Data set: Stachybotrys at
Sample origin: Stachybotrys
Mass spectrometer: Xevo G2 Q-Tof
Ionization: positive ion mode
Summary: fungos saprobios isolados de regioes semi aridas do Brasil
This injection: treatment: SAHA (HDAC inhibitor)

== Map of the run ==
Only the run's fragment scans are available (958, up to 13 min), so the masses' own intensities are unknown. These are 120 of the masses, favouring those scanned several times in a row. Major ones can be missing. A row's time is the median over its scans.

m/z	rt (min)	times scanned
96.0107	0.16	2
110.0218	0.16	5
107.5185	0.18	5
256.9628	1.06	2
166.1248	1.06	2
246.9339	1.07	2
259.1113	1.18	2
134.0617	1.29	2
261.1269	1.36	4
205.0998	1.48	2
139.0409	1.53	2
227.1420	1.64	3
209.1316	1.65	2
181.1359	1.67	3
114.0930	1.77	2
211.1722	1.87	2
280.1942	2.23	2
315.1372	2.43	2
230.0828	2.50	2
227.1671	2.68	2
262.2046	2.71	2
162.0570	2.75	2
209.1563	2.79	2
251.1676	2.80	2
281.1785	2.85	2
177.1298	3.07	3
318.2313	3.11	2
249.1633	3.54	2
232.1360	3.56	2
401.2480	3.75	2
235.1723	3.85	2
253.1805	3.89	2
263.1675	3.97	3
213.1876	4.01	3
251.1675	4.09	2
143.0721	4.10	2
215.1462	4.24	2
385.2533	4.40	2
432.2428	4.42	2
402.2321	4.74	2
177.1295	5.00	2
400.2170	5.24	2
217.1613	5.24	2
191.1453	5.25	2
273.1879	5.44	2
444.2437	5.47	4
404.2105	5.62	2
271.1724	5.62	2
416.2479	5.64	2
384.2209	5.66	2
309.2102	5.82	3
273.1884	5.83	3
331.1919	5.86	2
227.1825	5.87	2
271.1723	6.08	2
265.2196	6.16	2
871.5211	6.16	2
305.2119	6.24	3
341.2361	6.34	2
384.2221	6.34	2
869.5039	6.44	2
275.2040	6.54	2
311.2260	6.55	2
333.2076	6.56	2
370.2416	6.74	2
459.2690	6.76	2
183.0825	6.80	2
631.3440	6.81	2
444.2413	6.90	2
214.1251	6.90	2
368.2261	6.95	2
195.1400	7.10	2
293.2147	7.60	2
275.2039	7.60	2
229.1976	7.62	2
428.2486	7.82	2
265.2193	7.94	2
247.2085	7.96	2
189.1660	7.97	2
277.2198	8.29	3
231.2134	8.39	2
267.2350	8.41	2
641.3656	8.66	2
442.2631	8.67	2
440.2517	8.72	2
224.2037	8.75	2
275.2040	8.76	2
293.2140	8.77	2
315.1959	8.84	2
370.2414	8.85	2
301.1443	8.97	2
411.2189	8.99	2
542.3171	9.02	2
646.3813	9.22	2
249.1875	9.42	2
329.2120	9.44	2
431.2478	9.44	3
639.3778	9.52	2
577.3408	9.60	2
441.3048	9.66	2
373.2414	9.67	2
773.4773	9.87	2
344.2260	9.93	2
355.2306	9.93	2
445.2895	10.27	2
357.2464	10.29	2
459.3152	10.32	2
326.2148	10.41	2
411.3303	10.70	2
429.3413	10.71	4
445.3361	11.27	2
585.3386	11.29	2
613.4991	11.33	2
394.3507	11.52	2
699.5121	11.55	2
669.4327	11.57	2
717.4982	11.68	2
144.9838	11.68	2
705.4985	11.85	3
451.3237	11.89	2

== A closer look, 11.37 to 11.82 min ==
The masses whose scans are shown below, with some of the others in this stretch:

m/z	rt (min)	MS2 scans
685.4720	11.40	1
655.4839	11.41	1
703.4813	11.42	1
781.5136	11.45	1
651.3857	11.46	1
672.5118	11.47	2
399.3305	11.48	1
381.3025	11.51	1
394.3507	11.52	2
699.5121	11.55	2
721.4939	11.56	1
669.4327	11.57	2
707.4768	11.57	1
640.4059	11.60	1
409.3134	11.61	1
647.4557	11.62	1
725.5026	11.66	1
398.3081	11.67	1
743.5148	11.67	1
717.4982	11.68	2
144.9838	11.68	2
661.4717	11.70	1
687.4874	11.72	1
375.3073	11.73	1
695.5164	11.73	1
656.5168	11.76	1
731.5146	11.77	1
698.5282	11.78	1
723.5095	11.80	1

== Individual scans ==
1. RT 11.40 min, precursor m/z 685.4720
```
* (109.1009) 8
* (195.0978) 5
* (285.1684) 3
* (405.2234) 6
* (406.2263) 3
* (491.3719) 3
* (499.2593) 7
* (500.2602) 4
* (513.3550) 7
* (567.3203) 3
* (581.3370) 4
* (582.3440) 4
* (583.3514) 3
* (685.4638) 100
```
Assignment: Small ions: 109.1009 C8H13+. Formula: undetermined. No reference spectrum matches.

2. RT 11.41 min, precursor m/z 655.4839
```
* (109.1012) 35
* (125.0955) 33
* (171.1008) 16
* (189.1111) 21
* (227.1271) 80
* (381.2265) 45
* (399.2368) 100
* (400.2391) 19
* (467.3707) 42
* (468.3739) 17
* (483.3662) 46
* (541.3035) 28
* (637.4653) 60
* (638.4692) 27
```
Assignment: Ion formula probably C37H67O9+.
Assigned peaks: 109.1012 C8H13+ | 125.0955 C8H13O+ | 171.1008 C9H15O3+ | 189.1111 C9H17O4+ | 227.1271 C12H19O4+ | 381.2265 C21H33O6+ | 399.2368 C21H35O7+ | 467.3707 C28H51O5+ loss of C9H16O4 | 483.3662 C28H51O6+ loss of C9H16O3 | 637.4653 C37H65O8+ loss of H2O

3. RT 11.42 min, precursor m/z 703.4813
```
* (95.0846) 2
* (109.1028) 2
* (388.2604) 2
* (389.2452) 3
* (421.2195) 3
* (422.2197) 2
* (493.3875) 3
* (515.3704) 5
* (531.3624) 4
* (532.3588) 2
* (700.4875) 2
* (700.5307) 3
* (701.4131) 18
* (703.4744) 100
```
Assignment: Small ions: 95.0846 C7H11+. Formula: undetermined. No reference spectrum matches.

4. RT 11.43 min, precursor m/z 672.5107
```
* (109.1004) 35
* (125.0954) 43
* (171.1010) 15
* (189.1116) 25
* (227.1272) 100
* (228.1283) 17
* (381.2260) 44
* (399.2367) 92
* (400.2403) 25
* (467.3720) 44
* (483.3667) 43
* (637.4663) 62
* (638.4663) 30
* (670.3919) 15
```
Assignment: Ion formula probably C37H70NO9+.
Assigned peaks: 109.1004 C8H13+ | 125.0954 C8H13O+ | 171.1010 C9H15O3+ | 189.1116 C9H17O4+ | 227.1272 C12H19O4+ | 399.2367 C21H35O7+ | 467.3720 C28H51O5+ | 483.3667 C28H51O6+ loss of C9H19NO3 | 637.4663 C37H65O8+ loss of H2O + NH3

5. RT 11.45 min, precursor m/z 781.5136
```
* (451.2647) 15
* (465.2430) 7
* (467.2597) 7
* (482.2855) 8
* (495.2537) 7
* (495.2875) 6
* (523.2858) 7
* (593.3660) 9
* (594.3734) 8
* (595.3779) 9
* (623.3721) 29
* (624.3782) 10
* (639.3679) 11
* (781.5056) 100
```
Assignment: Formula: undetermined. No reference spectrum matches.

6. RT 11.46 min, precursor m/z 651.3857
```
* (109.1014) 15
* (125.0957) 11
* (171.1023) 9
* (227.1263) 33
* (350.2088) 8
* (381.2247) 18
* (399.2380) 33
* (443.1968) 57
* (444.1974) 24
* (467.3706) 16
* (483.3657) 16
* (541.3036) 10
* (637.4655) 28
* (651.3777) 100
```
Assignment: Small ions: 109.1014 C8H13+. Formula: undetermined. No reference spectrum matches.

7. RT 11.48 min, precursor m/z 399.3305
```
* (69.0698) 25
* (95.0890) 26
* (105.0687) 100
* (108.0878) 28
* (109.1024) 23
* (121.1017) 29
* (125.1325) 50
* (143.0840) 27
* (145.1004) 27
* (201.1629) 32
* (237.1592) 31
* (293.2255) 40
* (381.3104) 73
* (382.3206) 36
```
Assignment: Ion formula C27H43O2+; adduct and structure open.

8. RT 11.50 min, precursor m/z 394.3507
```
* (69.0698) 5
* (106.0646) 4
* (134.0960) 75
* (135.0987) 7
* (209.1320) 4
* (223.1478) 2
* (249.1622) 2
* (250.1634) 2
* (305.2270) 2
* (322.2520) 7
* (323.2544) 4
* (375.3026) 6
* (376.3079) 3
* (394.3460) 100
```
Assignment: Tentatively DODPA, CC(C)(C)CC(C)(C)c1ccc(Nc2ccc(C(C)(C)CC(C)(C)C)cc2)cc1 (C28H43N, [M+H]+). (p = 0.66). Class: Benzene and substituted derivatives. A better scan would help confirm this.
Assigned peaks: 69.0698 C5H9+ | 106.0646 C7H8N+ | 134.0960 C9H12N+ | 209.1320 C16H17+ loss of C12H27N | 322.2520 C23H32N+ loss of C5H12 | 394.3460 C28H44N+ precursor
Structure candidates for C28H43N [M+H]+, most likely first: DODPA, CC(C)(C)CC(C)(C)c1ccc(Nc2ccc(C(C)(C)CC(C)(C)C)cc2)cc1: 0.66 | CCCCCC(C)(C)c1ccc(Nc2ccc(C(C)(C)CCCCC)cc2)cc1: 0.11 | CCC(C)(C)C(C)(C)c1ccc(Nc2ccc(C(C)(C)C(C)(C)CC)cc2)cc1: 0.04 | something else: 0.19

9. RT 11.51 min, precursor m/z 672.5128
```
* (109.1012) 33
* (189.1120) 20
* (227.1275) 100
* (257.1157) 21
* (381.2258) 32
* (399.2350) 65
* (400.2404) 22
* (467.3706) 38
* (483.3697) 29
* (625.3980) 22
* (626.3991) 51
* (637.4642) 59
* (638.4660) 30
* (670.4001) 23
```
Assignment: Ion formula probably C37H70NO9+.
Assigned peaks: 109.1012 C8H13+ | 189.1120 C9H17O4+ | 227.1275 C12H19O4+ | 257.1157 C16H17O3+ | 399.2350 C21H35O7+ | 467.3706 C28H51O5+ | 483.3697 C28H51O6+ loss of C9H19NO3 | 637.4642 C37H65O8+ loss of H2O + NH3

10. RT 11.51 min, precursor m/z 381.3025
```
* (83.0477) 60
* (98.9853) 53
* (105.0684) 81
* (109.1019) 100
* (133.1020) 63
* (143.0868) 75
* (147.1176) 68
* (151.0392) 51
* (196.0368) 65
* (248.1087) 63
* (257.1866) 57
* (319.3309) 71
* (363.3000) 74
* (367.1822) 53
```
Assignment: Ion formula probably C21H42NaO4+. Another ion of the same compound would help confirm this.

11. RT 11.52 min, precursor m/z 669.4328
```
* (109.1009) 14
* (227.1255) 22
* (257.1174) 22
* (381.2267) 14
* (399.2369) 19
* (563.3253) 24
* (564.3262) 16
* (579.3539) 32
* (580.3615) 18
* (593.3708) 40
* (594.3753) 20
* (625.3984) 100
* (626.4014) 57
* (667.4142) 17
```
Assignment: Small ions: 109.1009 C8H13+. Formula: undetermined. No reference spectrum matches.

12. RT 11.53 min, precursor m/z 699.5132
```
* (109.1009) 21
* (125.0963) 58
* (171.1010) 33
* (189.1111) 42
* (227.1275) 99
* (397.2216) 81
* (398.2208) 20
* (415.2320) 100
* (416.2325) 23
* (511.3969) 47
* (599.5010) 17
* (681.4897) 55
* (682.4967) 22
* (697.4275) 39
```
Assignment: Likely formula C39H70O10 ([M+H]+, ion C39H71O10+). (p = 0.83).
Assigned peaks: 109.1009 C8H13+ | 125.0963 C8H13O+ | 171.1010 C9H15O3+ | 189.1111 C9H17O4+ | 227.1275 C12H19O4+ | 397.2216 C21H33O7+ | 415.2320 C21H35O8+ | 511.3969 C30H55O6+ loss of C9H16O4 | 681.4897 C39H69O9+ loss of H2O | 682.4967 C39H70O9+•

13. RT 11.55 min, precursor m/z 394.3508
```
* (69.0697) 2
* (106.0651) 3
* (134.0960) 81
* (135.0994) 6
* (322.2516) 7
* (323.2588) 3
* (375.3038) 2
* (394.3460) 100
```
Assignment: Tentatively DODPA, CC(C)(C)CC(C)(C)c1ccc(Nc2ccc(C(C)(C)CC(C)(C)C)cc2)cc1 (C28H43N, [M+H]+). (p = 0.69). Class: Benzene and substituted derivatives.
Assigned peaks: 134.0960 C9H12N+ | 322.2516 C23H32N+ loss of C5H12 | 394.3460 C28H44N+ precursor
Structure candidates for C28H43N [M+H]+, most likely first: DODPA, CC(C)(C)CC(C)(C)c1ccc(Nc2ccc(C(C)(C)CC(C)(C)C)cc2)cc1: 0.69 | CCCCCC(C)(C)c1ccc(Nc2ccc(C(C)(C)CCCCC)cc2)cc1: 0.12 | CCC(C)(C)C(C)(C)c1ccc(Nc2ccc(C(C)(C)C(C)(C)CC)cc2)cc1: 0.04 | something else: 0.15

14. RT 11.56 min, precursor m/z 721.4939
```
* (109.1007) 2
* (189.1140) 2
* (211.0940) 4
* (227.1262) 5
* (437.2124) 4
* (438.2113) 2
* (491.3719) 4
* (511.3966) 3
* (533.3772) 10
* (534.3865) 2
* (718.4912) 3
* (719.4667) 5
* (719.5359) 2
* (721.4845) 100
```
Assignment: Elutes with scan 12, and together they fit one molecule, C39H70O10, as [M+H]+ there and [M+Na]+ here. So this ion is probably C39H70NaO10+.
Assigned peaks: 109.1007 C8H13+ | 211.0940 C9H16NaO4+ | 437.2124 C21H34NaO8+ | 533.3772 C30H54NaO6+ loss of C9H16O4 | 721.4845 C39H70NaO10+ precursor

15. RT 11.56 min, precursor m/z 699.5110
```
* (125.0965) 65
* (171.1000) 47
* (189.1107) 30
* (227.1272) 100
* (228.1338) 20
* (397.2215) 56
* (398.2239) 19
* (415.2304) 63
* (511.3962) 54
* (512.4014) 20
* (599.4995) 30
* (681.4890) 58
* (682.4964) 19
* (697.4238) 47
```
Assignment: Likely formula C39H70O10 ([M+H]+, ion C39H71O10+). (p = 0.82).
Assigned peaks: 125.0965 C8H13O+ | 171.1000 C9H15O3+ | 189.1107 C9H17O4+ | 227.1272 C12H19O4+ | 397.2215 C21H33O7+ | 415.2304 C21H35O8+ | 511.3962 C30H55O6+ loss of C9H16O4 | 681.4890 C39H69O9+ loss of H2O | 682.4964 C39H70O9+•

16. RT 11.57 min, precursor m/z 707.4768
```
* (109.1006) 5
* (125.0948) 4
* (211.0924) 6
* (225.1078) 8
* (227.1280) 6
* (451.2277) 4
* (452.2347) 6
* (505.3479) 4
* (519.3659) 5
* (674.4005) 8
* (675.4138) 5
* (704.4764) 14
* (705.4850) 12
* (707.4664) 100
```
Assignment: Small ions: 109.1006 C8H13+. Formula: undetermined. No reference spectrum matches.

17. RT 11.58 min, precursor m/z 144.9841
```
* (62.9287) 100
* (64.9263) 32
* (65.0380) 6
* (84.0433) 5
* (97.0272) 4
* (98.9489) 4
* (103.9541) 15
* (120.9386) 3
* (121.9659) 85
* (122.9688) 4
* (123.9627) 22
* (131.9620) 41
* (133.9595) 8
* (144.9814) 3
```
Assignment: Reads as inorganic or metal-containing ion. (p = 0.80)

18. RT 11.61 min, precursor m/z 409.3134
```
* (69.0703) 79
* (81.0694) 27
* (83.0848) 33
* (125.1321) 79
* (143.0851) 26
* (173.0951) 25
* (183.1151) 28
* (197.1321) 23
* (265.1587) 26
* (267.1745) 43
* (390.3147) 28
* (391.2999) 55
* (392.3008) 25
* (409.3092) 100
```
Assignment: Ion formula probably C28H41O2+. (p = 0.82).
Assigned peaks: 69.0703 C5H9+ | 81.0694 C6H9+ | 83.0848 C6H11+ | 125.1321 C9H17+ | 143.0851 C11H11+ | 173.0951 C12H13O+ | 197.1321 C15H17+ | 265.1587 C19H21O+ loss of C9H20O | 267.1745 C19H23O+ loss of C9H18O | 391.2999 C28H39O+ loss of H2O | 409.3092 C28H41O2+ precursor

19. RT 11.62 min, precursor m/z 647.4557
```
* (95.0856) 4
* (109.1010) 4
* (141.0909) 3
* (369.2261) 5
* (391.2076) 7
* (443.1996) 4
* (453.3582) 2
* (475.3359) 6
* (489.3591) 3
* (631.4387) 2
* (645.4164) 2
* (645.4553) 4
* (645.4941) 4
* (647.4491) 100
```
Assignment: Small ions: 109.1010 C8H13+, 95.0856 C7H11+. Ranked ion formulas (unconfirmed): C36H64NaO8+ 0.10. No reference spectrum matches.

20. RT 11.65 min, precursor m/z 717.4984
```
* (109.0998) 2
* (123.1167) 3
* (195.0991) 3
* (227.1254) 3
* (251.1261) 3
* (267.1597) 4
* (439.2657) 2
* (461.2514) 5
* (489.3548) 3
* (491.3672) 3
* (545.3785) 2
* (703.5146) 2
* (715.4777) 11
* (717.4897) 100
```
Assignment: Small ions: 123.1167 C9H15+. Formula: undetermined. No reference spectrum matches.

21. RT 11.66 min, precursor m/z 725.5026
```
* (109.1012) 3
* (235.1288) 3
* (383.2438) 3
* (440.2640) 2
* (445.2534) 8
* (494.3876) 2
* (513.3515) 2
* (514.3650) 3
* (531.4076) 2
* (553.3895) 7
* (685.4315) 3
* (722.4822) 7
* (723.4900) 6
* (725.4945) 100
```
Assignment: Small ions: 109.1012 C8H13+. Formula: undetermined. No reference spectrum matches.

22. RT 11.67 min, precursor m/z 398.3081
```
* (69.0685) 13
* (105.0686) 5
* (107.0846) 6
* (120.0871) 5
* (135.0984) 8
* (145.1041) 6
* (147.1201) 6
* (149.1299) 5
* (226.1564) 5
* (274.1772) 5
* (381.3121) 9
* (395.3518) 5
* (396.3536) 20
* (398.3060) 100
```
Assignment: Small ions: 107.0846 C8H11+. Formula: undetermined. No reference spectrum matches.

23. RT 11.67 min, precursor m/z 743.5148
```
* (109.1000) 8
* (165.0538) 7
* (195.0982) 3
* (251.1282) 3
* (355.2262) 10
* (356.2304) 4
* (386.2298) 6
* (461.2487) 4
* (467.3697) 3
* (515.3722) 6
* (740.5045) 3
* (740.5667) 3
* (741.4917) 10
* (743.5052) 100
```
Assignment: Formula: undetermined. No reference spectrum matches.

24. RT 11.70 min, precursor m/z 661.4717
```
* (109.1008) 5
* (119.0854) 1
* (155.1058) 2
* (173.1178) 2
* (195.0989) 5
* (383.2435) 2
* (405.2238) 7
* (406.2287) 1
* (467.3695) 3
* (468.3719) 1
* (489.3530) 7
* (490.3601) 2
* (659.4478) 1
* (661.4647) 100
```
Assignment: Ion formula probably C37H66NaO8+.
Assigned peaks: 109.1008 C8H13+ | 119.0854 C9H11+ | 155.1058 C9H15O2+ | 173.1178 C9H17O3+ | 195.0989 C9H16NaO3+ | 383.2435 C21H35O6+ | 405.2238 C21H34NaO6+ | 661.4647 C37H66NaO8+ precursor

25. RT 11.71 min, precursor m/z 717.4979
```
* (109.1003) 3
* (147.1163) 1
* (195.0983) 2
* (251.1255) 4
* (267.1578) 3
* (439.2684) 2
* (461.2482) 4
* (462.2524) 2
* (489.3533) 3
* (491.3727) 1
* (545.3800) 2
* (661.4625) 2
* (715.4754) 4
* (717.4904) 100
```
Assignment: Small ions: 147.1163 C11H15+, 109.1003 C8H13+. Formula: undetermined. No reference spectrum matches.

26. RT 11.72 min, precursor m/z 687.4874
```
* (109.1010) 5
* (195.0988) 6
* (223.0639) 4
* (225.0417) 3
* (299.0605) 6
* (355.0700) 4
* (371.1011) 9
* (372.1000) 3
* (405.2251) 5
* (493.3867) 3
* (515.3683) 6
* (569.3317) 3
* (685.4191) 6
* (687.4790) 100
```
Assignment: Small ions: 109.1010 C8H13+. Formula: undetermined. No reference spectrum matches.

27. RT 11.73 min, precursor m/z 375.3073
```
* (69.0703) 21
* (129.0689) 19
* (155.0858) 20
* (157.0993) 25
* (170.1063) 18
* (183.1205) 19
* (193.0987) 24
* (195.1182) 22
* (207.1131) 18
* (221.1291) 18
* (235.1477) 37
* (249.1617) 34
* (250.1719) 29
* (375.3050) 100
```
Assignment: Ion formula probably C28H39+. A better scan would help confirm this.

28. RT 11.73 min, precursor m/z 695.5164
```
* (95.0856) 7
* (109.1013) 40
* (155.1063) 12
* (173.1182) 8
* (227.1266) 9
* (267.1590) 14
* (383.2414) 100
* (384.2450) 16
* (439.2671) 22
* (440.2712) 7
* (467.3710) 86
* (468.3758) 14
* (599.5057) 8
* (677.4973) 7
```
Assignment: Small ions: 109.1013 C8H13+, 95.0856 C7H11+. Formula: undetermined. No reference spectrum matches.

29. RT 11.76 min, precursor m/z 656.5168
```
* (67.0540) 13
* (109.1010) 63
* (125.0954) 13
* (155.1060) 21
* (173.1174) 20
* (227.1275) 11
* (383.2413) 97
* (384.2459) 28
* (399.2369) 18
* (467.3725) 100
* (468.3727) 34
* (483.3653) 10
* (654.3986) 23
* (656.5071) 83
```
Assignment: Ion formula probably C37H70NO8+. Another ion of the same compound would help confirm this. (p = 0.72).
Assigned peaks: 67.0540 C5H7+ | 109.1010 C8H13+ | 125.0954 C8H13O+ | 155.1060 C9H15O2+ | 173.1174 C9H17O3+ | 227.1275 C12H19O4+ | 383.2413 C21H35O6+ | 399.2369 C21H35O7+ | 467.3725 C28H51O5+ loss of C9H19NO3 | 483.3653 C28H51O6+ loss of C9H19NO2 | 656.5071 C37H70NO8+ precursor

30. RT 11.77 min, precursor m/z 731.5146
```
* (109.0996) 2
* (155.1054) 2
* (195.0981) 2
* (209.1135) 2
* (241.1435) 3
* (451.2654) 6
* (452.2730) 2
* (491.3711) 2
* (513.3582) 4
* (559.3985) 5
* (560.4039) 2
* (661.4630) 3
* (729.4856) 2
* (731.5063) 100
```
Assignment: Formula: undetermined. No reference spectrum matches.

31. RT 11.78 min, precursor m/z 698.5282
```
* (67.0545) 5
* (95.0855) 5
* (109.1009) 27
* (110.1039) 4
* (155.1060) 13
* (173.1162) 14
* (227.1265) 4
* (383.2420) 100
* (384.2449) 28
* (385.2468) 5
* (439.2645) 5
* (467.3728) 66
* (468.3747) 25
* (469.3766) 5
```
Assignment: Small ions: 109.1009 C8H13+, 95.0855 C7H11+, 67.0545 C5H7+. Formula: undetermined. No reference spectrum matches.

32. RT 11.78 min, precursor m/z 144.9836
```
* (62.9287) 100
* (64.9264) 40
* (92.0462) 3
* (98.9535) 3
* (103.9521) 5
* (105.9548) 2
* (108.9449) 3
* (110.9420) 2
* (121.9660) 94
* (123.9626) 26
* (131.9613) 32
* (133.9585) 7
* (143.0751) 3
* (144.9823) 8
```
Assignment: Reads as inorganic or metal-containing ion. (p = 0.80)

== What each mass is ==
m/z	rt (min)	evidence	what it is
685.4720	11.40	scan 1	unknown
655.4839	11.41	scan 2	tentatively C37H67O9+
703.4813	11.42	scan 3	unknown
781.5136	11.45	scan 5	unknown
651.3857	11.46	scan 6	unknown
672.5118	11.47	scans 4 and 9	tentatively C37H70NO9+
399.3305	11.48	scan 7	probably C27H43O2+
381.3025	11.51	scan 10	tentatively C21H42NaO4+
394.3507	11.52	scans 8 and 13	tentatively DODPA, C28H43N [M+H]+, usually a lab contaminant
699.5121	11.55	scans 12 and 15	probably C39H70O10 [M+H]+
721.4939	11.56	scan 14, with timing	probably [M+Na]+ of the molecule that gives 699.5121 (C39H70O10)
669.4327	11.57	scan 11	unknown
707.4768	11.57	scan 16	unknown
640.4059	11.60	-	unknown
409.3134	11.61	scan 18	tentatively C28H41O2+
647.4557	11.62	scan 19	unknown
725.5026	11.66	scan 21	unknown
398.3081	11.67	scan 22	unknown
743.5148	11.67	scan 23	unknown
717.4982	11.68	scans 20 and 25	unknown
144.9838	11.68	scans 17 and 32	probably an inorganic or metal-containing ion
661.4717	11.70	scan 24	tentatively C37H66NaO8+
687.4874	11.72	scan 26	unknown
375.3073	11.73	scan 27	tentatively C28H39+
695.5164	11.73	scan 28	unknown
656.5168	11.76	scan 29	tentatively C37H70NO8+
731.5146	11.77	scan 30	unknown
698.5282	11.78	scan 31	unknown
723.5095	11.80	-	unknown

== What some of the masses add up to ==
- At 11.55 min, 2 masses probably come from one molecule, C39H70O10: 699.5121 [M+H]+ and 721.4939 [M+Na]+.